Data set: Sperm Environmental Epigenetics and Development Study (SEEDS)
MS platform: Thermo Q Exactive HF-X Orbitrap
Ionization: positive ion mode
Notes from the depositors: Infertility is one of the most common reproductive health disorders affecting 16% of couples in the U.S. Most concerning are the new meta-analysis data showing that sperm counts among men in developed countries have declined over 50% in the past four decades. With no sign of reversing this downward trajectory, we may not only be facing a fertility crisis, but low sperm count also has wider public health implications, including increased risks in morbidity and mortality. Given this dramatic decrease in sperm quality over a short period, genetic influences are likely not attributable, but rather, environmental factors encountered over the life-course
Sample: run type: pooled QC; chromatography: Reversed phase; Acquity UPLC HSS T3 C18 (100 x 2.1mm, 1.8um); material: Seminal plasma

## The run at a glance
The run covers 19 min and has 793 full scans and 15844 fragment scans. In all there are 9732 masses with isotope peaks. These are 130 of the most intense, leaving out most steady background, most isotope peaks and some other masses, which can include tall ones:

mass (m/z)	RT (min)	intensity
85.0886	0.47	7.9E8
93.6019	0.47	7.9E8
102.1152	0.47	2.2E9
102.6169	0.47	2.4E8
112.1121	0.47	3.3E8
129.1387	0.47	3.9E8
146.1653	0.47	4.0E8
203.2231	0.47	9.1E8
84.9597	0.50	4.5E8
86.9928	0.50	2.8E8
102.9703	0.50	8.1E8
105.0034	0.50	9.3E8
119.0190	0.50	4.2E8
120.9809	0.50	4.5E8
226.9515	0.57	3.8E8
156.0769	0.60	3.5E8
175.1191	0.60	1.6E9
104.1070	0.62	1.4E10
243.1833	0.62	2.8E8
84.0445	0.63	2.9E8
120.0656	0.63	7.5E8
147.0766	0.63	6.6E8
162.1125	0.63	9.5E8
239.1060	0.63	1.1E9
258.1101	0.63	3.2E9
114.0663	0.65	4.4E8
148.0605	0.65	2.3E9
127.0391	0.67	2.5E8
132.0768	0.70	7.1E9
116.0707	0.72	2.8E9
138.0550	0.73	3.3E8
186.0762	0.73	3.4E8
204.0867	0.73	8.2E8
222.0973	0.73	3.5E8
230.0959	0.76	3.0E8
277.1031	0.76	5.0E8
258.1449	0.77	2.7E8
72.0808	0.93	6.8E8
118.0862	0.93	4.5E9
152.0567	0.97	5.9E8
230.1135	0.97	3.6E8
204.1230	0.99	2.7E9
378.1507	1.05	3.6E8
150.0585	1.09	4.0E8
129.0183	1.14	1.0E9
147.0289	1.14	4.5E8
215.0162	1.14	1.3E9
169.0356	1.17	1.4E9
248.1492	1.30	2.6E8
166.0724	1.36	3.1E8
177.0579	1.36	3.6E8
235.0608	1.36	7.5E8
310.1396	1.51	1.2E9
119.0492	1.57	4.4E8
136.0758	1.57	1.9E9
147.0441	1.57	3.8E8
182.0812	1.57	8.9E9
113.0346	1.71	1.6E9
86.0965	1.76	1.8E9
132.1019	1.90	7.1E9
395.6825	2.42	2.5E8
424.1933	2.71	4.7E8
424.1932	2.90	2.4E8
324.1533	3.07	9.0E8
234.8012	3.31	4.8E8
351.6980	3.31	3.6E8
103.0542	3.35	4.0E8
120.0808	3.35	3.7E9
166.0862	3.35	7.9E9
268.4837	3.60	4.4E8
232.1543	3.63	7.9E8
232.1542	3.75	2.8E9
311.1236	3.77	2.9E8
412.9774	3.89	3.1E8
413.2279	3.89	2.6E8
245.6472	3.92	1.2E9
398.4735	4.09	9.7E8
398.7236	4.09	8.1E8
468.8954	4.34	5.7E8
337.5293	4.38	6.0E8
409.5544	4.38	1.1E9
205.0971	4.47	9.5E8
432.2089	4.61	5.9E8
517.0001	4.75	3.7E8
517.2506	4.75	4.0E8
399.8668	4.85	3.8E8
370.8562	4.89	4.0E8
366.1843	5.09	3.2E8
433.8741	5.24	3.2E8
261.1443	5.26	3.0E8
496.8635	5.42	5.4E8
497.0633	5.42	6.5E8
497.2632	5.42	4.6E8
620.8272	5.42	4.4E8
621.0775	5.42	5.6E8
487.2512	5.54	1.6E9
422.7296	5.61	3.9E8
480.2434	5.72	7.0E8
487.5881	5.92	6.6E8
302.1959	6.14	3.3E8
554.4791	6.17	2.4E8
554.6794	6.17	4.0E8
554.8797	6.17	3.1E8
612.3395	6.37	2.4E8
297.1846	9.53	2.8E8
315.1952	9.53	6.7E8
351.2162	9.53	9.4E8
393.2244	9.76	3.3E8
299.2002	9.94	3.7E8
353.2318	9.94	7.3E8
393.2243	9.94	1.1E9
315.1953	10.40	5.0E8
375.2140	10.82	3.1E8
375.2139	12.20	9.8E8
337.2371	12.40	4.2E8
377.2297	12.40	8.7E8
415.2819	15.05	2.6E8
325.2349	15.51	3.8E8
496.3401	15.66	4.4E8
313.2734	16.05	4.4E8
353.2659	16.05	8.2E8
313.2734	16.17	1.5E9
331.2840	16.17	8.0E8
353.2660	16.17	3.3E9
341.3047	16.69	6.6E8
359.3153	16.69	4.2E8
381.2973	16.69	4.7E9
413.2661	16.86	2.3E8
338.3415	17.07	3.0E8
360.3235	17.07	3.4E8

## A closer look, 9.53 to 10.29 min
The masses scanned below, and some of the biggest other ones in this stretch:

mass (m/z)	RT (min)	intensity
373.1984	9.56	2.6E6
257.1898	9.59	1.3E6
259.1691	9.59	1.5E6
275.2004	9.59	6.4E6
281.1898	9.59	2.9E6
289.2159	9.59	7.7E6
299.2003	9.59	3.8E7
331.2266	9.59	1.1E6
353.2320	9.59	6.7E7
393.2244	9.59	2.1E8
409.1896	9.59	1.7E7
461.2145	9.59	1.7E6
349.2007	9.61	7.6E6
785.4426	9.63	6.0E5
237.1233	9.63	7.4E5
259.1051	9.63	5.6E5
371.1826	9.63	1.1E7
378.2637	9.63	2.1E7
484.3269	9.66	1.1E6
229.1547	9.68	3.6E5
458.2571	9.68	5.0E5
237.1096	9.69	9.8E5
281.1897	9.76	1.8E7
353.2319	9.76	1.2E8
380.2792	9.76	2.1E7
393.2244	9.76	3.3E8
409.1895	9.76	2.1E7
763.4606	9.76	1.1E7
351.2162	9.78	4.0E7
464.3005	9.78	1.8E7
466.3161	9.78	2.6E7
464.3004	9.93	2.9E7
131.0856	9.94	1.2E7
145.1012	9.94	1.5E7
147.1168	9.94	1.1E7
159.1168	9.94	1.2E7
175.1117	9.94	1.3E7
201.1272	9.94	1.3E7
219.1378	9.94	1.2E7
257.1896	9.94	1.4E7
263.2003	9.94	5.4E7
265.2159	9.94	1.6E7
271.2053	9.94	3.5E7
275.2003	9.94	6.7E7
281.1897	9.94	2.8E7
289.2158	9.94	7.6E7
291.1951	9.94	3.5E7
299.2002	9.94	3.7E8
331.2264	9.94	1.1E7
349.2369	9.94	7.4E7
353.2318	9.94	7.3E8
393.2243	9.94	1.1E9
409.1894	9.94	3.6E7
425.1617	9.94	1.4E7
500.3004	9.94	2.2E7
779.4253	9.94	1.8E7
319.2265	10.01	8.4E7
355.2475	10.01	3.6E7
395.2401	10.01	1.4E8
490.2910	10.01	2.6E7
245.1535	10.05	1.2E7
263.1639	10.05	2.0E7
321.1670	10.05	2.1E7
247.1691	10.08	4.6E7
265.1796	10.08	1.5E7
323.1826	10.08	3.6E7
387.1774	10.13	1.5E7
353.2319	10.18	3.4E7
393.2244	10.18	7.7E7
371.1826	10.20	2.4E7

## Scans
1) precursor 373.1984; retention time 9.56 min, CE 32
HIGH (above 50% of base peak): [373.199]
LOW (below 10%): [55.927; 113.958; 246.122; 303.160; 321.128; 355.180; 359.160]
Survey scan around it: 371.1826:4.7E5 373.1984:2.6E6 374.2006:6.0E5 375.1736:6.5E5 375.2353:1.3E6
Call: Ion formula probably C20H30NaO5+.

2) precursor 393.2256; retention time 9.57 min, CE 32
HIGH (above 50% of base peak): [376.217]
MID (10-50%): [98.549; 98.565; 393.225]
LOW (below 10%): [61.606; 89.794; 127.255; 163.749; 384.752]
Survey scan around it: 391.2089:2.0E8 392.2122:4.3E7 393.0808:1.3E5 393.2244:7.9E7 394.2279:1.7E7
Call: Ion formula probably C20H34NaO6+. A better scan would help confirm this. Much of the strong signal is not assigned to this ion.

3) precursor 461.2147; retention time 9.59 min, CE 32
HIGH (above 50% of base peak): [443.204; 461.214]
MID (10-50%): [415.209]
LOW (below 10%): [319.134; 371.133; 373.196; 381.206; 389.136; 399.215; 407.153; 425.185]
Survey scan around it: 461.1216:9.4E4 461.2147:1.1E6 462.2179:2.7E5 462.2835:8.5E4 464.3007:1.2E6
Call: C23H34NaO8+; most likely C23H34O8 as [M+Na]+. No structure assigned. Confidence 0.94.
Peaks:
m/z 461.214 precursor
m/z 443.204 C23H32NaO7+ (loss of H2O)
m/z 415.209 C22H32NaO6+ (loss of CH2O2)

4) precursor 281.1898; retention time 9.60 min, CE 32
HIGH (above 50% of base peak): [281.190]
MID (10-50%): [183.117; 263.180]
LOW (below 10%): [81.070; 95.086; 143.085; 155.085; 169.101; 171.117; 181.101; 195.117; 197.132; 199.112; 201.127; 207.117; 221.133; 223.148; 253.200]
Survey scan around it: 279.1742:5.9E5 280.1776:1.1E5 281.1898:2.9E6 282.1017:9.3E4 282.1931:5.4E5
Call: Composition C20H25O+; not identified further. Confidence 0.99.
Peaks:
m/z 281.190 precursor
m/z 263.180 C20H23+ (loss of H2O)
m/z 223.148 C17H19+ (loss of C3H6O)
m/z 221.133 C17H17+ (loss of C3H8O)
m/z 207.117 C16H15+ (loss of C4H10O)
m/z 201.127 C14H17O+ (loss of C6H8)
m/z 199.112 C14H15O+ (loss of C6H10)
m/z 197.132 C15H17+ (loss of C5H8O)
m/z 195.117 C15H15+ (loss of C5H10O)
m/z 183.117 C14H15+ (loss of C6H10O)
m/z 181.101 C14H13+
m/z 171.117 C13H15+
m/z 169.101 C13H13+
m/z 155.085 C12H11+
m/z 143.085 C11H11+
m/z 95.086 C7H11+
m/z 81.070 C6H9+

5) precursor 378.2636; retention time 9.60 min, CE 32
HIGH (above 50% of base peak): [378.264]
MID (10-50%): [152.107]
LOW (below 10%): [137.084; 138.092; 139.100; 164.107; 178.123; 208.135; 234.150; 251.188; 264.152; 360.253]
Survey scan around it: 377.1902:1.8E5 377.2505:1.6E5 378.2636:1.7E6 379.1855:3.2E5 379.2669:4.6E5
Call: Composition C22H36NO4+; not identified further. Confidence 0.99.
Peaks:
m/z 378.264 precursor
m/z 360.253 C22H34NO3+ (loss of H2O)
m/z 178.123 C11H16NO+
m/z 152.107 C9H14NO+
m/z 138.092 C8H12NO+

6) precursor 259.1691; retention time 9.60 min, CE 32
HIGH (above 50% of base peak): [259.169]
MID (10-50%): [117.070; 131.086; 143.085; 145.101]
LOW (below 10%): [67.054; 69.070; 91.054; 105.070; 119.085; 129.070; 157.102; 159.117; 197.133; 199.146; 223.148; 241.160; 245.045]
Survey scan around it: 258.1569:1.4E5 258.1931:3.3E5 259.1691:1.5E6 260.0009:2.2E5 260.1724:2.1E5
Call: Composition C17H23O2+; not identified further. Confidence 1.00.
Peaks:
m/z 259.169 precursor
m/z 241.160 C17H21O+ (loss of H2O)
m/z 223.148 C17H19+ (loss of 2 H2O)
m/z 197.133 C15H17+ (loss of C2H6O2)
m/z 159.117 C12H15+
m/z 157.102 C12H13+
m/z 145.101 C11H13+
m/z 143.085 C11H11+
m/z 131.086 C10H11+
m/z 129.070 C10H9+
m/z 119.085 C9H11+
m/z 117.070 C9H9+
m/z 105.070 C8H9+
m/z 91.054 C7H7+
m/z 69.070 C5H9+
m/z 67.054 C5H7+

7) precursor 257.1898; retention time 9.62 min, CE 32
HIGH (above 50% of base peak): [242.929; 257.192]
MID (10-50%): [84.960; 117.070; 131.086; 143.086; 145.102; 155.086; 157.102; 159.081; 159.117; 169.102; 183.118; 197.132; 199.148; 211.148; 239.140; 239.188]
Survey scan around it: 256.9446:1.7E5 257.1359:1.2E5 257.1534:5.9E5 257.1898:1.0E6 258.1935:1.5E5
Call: By mass alone: 169.102 C13H13+, 159.117 C12H15+, 157.102 C12H13+, 145.102 C11H13+, 143.086 C11H11+, 131.086 C10H11+, 117.070 C9H9+. Formula: undetermined. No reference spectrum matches. The spectrum may be mixed.

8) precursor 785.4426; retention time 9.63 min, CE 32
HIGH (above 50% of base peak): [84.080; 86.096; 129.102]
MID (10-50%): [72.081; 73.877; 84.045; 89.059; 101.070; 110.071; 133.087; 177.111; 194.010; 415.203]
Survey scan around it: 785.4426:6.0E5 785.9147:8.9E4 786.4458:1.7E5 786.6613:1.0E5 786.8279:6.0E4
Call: By mass alone: 129.102 C6H13N2O+, 110.071 C5H8N3+, 101.070 C4H9N2O+, 89.059 C4H9O2+, 86.096 C5H12N+, 84.080 C5H10N+, 84.045 C4H6NO+, 72.081 C4H10N+. Formula: undetermined. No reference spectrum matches.

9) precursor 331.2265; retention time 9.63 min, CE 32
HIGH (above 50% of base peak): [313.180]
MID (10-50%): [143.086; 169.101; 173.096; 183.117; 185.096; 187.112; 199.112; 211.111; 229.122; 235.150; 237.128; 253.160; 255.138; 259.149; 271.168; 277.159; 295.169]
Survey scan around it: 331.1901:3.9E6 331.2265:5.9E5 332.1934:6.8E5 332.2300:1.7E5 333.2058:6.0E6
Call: Composition C21H31O3+; not identified further. Another ion of the same compound would help confirm this. The spectrum may be mixed.

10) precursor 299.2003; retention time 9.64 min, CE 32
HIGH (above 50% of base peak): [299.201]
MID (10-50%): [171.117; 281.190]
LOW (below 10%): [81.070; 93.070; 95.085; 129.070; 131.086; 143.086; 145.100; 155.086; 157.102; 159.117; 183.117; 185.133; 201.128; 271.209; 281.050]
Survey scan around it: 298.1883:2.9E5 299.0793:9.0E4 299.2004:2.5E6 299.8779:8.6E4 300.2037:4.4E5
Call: Composition C20H27O2+; not identified further. Confidence 1.00.
Ranked candidates for C20H30O4 [M+H-2H2O]+:
Prostaglandin J2, CCCCCC(O)C=CC1C(=O)C=CC1CC=CCCCC(=O)O (0.12)
other (0.88)
Peaks:
m/z 299.201 precursor
m/z 281.190 C20H25O+ (loss of H2O)
m/z 201.128 C14H17O+ (loss of C6H10O)
m/z 185.133 C14H17+
m/z 183.117 C14H15+
m/z 171.117 C13H15+
m/z 159.117 C12H15+
m/z 157.102 C12H13+
m/z 155.086 C12H11+
m/z 145.100 C11H13+
m/z 143.086 C11H11+
m/z 131.086 C10H11+
m/z 129.070 C10H9+
m/z 95.085 C7H11+
m/z 93.070 C7H9+
m/z 81.070 C6H9+

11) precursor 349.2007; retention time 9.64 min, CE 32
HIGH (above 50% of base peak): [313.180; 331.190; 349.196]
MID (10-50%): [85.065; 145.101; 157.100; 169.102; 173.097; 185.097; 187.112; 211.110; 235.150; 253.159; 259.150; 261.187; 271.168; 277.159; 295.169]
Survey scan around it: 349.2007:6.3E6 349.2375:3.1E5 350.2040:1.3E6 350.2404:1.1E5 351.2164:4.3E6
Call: Losses from the precursor: H2O to 331.190, 2 H2O to 313.180, 3 H2O to 295.169. By mass alone: 145.101 C11H13+, 85.065 C5H9O+. Formula: undetermined. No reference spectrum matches.

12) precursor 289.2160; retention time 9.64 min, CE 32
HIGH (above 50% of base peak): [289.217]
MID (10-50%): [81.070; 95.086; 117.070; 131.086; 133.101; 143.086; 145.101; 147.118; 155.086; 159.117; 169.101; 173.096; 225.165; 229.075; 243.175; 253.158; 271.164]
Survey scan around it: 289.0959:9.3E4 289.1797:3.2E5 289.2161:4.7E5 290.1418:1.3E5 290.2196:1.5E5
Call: Composition C19H29O2+; not identified further. Confidence 1.00.
Peaks:
m/z 289.217 precursor
m/z 243.175 C17H23O+ (loss of C2H6O)
m/z 225.165 C17H21+
m/z 173.096 C12H13O+
m/z 159.117 C12H15+
m/z 155.086 C12H11+
m/z 147.118 C11H15+
m/z 145.101 C11H13+
m/z 143.086 C11H11+
m/z 133.101 C10H13+
m/z 131.086 C10H11+
m/z 117.070 C9H9+
m/z 95.086 C7H11+
m/z 81.070 C6H9+

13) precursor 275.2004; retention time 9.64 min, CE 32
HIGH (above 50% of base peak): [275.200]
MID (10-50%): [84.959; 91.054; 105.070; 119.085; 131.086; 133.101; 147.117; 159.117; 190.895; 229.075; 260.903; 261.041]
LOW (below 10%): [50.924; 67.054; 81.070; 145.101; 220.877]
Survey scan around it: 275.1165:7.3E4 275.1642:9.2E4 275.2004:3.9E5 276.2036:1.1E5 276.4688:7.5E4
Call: Composition C18H27O2+; not identified further. Confidence 0.98.
Peaks:
m/z 275.200 precursor
m/z 159.117 C12H15+
m/z 147.117 C11H15+
m/z 145.101 C11H13+
m/z 133.101 C10H13+
m/z 131.086 C10H11+
m/z 119.085 C9H11+
m/z 105.070 C8H9+
m/z 91.054 C7H7+
m/z 81.070 C6H9+
m/z 67.054 C5H7+

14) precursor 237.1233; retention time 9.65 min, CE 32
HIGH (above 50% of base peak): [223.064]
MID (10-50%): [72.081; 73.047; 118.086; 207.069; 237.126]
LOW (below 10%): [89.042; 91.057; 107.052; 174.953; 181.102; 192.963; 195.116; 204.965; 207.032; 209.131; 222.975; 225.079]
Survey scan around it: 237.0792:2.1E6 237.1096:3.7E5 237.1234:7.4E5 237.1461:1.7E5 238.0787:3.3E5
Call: Likely siloxane background ion. Confidence 0.95. The spectrum may be mixed.

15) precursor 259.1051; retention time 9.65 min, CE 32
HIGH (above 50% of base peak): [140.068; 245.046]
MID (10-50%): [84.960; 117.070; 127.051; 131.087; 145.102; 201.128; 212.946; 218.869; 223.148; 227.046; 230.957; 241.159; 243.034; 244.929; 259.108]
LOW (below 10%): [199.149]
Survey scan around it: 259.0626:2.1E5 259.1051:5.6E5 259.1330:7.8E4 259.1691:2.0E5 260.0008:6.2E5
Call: By mass alone: 117.070 C9H9+. Formula: undetermined. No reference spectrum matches. The spectrum may be mixed.

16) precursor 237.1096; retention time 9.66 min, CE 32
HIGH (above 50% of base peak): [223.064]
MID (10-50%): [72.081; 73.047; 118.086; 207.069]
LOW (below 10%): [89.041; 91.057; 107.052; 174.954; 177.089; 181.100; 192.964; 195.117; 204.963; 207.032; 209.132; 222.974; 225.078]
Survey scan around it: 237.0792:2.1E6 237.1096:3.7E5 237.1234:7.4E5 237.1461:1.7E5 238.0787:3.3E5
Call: Likely siloxane background ion. Confidence 0.95. The spectrum may be mixed.

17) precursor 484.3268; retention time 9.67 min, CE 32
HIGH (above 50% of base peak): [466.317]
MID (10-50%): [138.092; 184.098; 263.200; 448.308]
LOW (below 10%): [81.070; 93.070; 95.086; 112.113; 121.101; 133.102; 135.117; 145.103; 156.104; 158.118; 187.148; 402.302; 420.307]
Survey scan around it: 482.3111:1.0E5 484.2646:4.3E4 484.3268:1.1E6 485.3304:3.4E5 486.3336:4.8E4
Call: C26H46NO7+; most likely C26H45NO7 as [M+H]+. No structure assigned. Confidence 0.95.
Peaks:
m/z 466.317 C26H44NO6+ (loss of H2O)
m/z 402.302 C25H40NO3+
m/z 263.200 C17H27O2+
m/z 187.148 C14H19+
m/z 184.098 C9H14NO3+
m/z 158.118 C8H16NO2+
m/z 138.092 C8H12NO+
m/z 135.117 C10H15+
m/z 133.102 C10H13+
m/z 121.101 C9H13+
m/z 112.113 C7H14N+
m/z 95.086 C7H11+
m/z 93.070 C7H9+
m/z 81.070 C6H9+

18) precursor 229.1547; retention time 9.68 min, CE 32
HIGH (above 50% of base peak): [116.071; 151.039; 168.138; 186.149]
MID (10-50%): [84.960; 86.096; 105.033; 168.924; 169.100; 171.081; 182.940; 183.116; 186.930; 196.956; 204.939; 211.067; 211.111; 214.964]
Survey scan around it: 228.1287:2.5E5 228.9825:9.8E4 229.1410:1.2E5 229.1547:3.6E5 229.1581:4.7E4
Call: Ion formula probably C11H21N2O3+. The call may need more than this one scan. The spectrum may be mixed.

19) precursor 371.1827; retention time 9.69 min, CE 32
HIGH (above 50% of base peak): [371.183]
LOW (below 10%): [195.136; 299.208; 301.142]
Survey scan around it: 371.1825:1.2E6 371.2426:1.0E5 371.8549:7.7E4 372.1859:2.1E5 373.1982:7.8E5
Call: Ion formula probably C20H28NaO5+. Confidence 0.89.
Peaks:
m/z 371.183 precursor
m/z 301.142 C16H22NaO4+ (loss of C4H6O)
m/z 195.136 C10H20NaO2+

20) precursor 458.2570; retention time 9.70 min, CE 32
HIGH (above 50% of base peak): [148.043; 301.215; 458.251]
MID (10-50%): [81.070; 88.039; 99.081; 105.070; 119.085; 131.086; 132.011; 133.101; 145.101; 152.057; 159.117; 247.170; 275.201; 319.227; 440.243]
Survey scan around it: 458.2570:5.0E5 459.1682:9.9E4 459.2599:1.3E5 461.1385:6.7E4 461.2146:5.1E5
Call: By mass alone: 159.117 C12H15+, 145.101 C11H13+, 133.101 C10H13+, 119.085 C9H11+, 105.070 C8H9+, 99.081 C6H11O+, 88.039 C3H6NO2+, 81.070 C6H9+. Formula: undetermined. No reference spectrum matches.

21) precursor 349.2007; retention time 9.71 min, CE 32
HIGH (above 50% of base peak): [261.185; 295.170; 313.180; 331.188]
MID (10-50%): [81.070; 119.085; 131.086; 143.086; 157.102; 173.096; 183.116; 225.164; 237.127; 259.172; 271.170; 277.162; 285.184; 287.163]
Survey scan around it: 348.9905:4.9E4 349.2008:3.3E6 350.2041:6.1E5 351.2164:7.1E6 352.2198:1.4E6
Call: Composition C20H29O5+; not identified further. Confidence 1.00.
Peaks:
m/z 313.180 C20H25O3+ (loss of 2 H2O)
m/z 295.170 C20H23O2+ (loss of 3 H2O)
m/z 287.163 C18H23O3+ (loss of C2H6O2)
m/z 285.184 C19H25O2+ (loss of CH2O2 + H2O)
m/z 271.170 C18H23O2+ (loss of C2H6O3)
m/z 261.185 C17H25O2+ (loss of C3H4O3)
m/z 237.127 C17H17O+
m/z 225.164 C17H21+
m/z 183.116 C14H15+
m/z 173.096 C12H13O+
m/z 157.102 C12H13+
m/z 143.086 C11H11+
m/z 131.086 C10H11+
m/z 119.085 C9H11+
m/z 81.070 C6H9+

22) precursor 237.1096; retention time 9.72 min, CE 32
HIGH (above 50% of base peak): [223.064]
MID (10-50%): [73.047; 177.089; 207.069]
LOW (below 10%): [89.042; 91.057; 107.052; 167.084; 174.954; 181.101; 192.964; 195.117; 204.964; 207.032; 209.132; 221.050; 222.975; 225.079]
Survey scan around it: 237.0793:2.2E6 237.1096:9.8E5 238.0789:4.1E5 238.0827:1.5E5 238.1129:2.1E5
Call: Likely siloxane background ion. Confidence 0.95. The spectrum may be mixed.

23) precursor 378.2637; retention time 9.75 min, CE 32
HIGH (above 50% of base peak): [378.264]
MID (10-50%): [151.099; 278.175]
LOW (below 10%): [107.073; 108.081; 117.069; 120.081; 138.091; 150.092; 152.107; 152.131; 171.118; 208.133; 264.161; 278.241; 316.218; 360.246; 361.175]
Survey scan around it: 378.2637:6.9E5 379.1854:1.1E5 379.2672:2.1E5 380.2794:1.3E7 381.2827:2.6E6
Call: Composition C22H36NO4+; not identified further. Confidence 0.98.
Peaks:
m/z 378.264 precursor
m/z 278.175 C16H24NO3+
m/z 208.133 C12H18NO2+
m/z 171.118 C13H15+
m/z 152.107 C9H14NO+
m/z 151.099 C9H13NO+•
m/z 150.092 C9H12NO+
m/z 138.091 C8H12NO+
m/z 120.081 C8H10N+
m/z 117.069 C9H9+
m/z 108.081 C7H10N+
m/z 107.073 C7H9N+•

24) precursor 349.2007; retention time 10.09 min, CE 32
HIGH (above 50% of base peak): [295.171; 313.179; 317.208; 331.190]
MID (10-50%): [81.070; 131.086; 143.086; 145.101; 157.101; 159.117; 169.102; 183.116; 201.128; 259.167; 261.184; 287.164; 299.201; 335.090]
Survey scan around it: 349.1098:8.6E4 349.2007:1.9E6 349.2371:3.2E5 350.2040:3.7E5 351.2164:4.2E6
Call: Composition C20H29O5+; not identified further. Confidence 1.00.
Peaks:
m/z 331.190 C20H27O4+ (loss of H2O)
m/z 313.179 C20H25O3+ (loss of 2 H2O)
m/z 287.164 C18H23O3+ (loss of C2H6O2)
m/z 201.128 C14H17O+
m/z 183.116 C14H15+
m/z 169.102 C13H13+
m/z 159.117 C12H15+
m/z 157.101 C12H13+
m/z 145.101 C11H13+
m/z 143.086 C11H11+
m/z 131.086 C10H11+
m/z 81.070 C6H9+

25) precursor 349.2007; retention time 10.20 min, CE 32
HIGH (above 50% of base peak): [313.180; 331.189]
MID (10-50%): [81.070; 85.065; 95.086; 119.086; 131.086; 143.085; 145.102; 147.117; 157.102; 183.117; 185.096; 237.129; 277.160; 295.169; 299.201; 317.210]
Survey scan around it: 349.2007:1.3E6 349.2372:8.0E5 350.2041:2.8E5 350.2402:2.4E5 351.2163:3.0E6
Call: Composition C20H29O5+; not identified further. Confidence 1.00.
Peaks:
m/z 313.180 C20H25O3+ (loss of 2 H2O)
m/z 295.169 C20H23O2+ (loss of 3 H2O)
m/z 185.096 C13H13O+
m/z 183.117 C14H15+
m/z 157.102 C12H13+
m/z 147.117 C11H15+
m/z 145.102 C11H13+
m/z 143.085 C11H11+
m/z 131.086 C10H11+
m/z 119.086 C9H11+
m/z 95.086 C7H11+
m/z 85.065 C5H9O+
m/z 81.070 C6H9+

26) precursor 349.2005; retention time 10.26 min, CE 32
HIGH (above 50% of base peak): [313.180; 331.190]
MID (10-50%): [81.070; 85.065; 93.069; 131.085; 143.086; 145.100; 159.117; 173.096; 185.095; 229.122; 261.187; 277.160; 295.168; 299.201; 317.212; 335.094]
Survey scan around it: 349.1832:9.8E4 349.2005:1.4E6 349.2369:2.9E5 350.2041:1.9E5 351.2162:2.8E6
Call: Composition C20H29O5+; not identified further. Confidence 1.00.
Peaks:
m/z 331.190 C20H27O4+ (loss of H2O)
m/z 313.180 C20H25O3+ (loss of 2 H2O)
m/z 277.160 C20H21O+
m/z 229.122 C15H17O2+
m/z 173.096 C12H13O+
m/z 159.117 C12H15+
m/z 145.100 C11H13+
m/z 143.086 C11H11+
m/z 131.085 C10H11+
m/z 93.069 C7H9+
m/z 85.065 C5H9O+
m/z 81.070 C6H9+

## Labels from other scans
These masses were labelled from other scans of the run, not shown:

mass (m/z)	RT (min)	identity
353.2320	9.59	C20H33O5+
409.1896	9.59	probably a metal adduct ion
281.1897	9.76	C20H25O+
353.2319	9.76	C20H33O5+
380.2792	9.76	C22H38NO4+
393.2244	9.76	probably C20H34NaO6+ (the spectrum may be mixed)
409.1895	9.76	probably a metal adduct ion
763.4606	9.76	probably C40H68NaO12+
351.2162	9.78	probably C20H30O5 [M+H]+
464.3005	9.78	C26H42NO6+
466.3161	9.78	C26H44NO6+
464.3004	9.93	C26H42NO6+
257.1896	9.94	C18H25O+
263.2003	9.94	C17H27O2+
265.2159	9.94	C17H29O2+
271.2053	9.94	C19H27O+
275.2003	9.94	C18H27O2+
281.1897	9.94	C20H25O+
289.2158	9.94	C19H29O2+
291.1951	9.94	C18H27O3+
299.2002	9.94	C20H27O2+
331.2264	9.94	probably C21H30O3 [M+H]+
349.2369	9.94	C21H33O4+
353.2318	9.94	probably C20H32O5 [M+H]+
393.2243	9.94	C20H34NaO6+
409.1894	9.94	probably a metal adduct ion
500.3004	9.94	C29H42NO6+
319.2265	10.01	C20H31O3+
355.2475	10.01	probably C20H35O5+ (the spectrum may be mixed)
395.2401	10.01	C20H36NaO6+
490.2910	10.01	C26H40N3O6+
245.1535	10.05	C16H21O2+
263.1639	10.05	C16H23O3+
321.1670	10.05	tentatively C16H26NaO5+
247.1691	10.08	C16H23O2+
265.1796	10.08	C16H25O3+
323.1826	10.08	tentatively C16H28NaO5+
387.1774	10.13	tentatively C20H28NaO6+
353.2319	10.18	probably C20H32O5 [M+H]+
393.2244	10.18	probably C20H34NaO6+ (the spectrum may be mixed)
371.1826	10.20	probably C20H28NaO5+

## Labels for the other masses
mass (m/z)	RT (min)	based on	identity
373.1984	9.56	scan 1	tentatively C20H30NaO5+
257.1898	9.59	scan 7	not assigned
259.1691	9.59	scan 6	C17H23O2+
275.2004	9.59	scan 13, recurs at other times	C18H27O2+ (perhaps background, or a peak's tail)
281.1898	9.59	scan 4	C20H25O+
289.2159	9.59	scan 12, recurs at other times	C19H29O2+ (perhaps background, or a peak's tail)
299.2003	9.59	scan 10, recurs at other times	C20H27O2+ (perhaps background, or a peak's tail)
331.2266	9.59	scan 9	probably C21H31O3+ (the spectrum may be mixed)
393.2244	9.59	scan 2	tentatively C20H34NaO6+ (the spectrum may be mixed)
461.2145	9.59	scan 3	probably C23H34O8 [M+Na]+
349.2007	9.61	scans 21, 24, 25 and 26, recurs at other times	C20H29O5+ (perhaps background, or a peak's tail)
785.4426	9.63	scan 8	not assigned
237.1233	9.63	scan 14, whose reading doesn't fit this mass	not assigned
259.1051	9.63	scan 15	not assigned
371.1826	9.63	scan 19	tentatively C20H28NaO5+
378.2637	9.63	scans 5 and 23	C22H36NO4+
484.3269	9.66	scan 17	probably C26H45NO7 [M+H]+
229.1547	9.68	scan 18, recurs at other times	tentatively C11H21N2O3+ (the spectrum may be mixed) (perhaps background, or a peak's tail)
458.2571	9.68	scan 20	not assigned
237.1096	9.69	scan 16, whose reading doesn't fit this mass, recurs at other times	not assigned (perhaps background, or a peak's tail)
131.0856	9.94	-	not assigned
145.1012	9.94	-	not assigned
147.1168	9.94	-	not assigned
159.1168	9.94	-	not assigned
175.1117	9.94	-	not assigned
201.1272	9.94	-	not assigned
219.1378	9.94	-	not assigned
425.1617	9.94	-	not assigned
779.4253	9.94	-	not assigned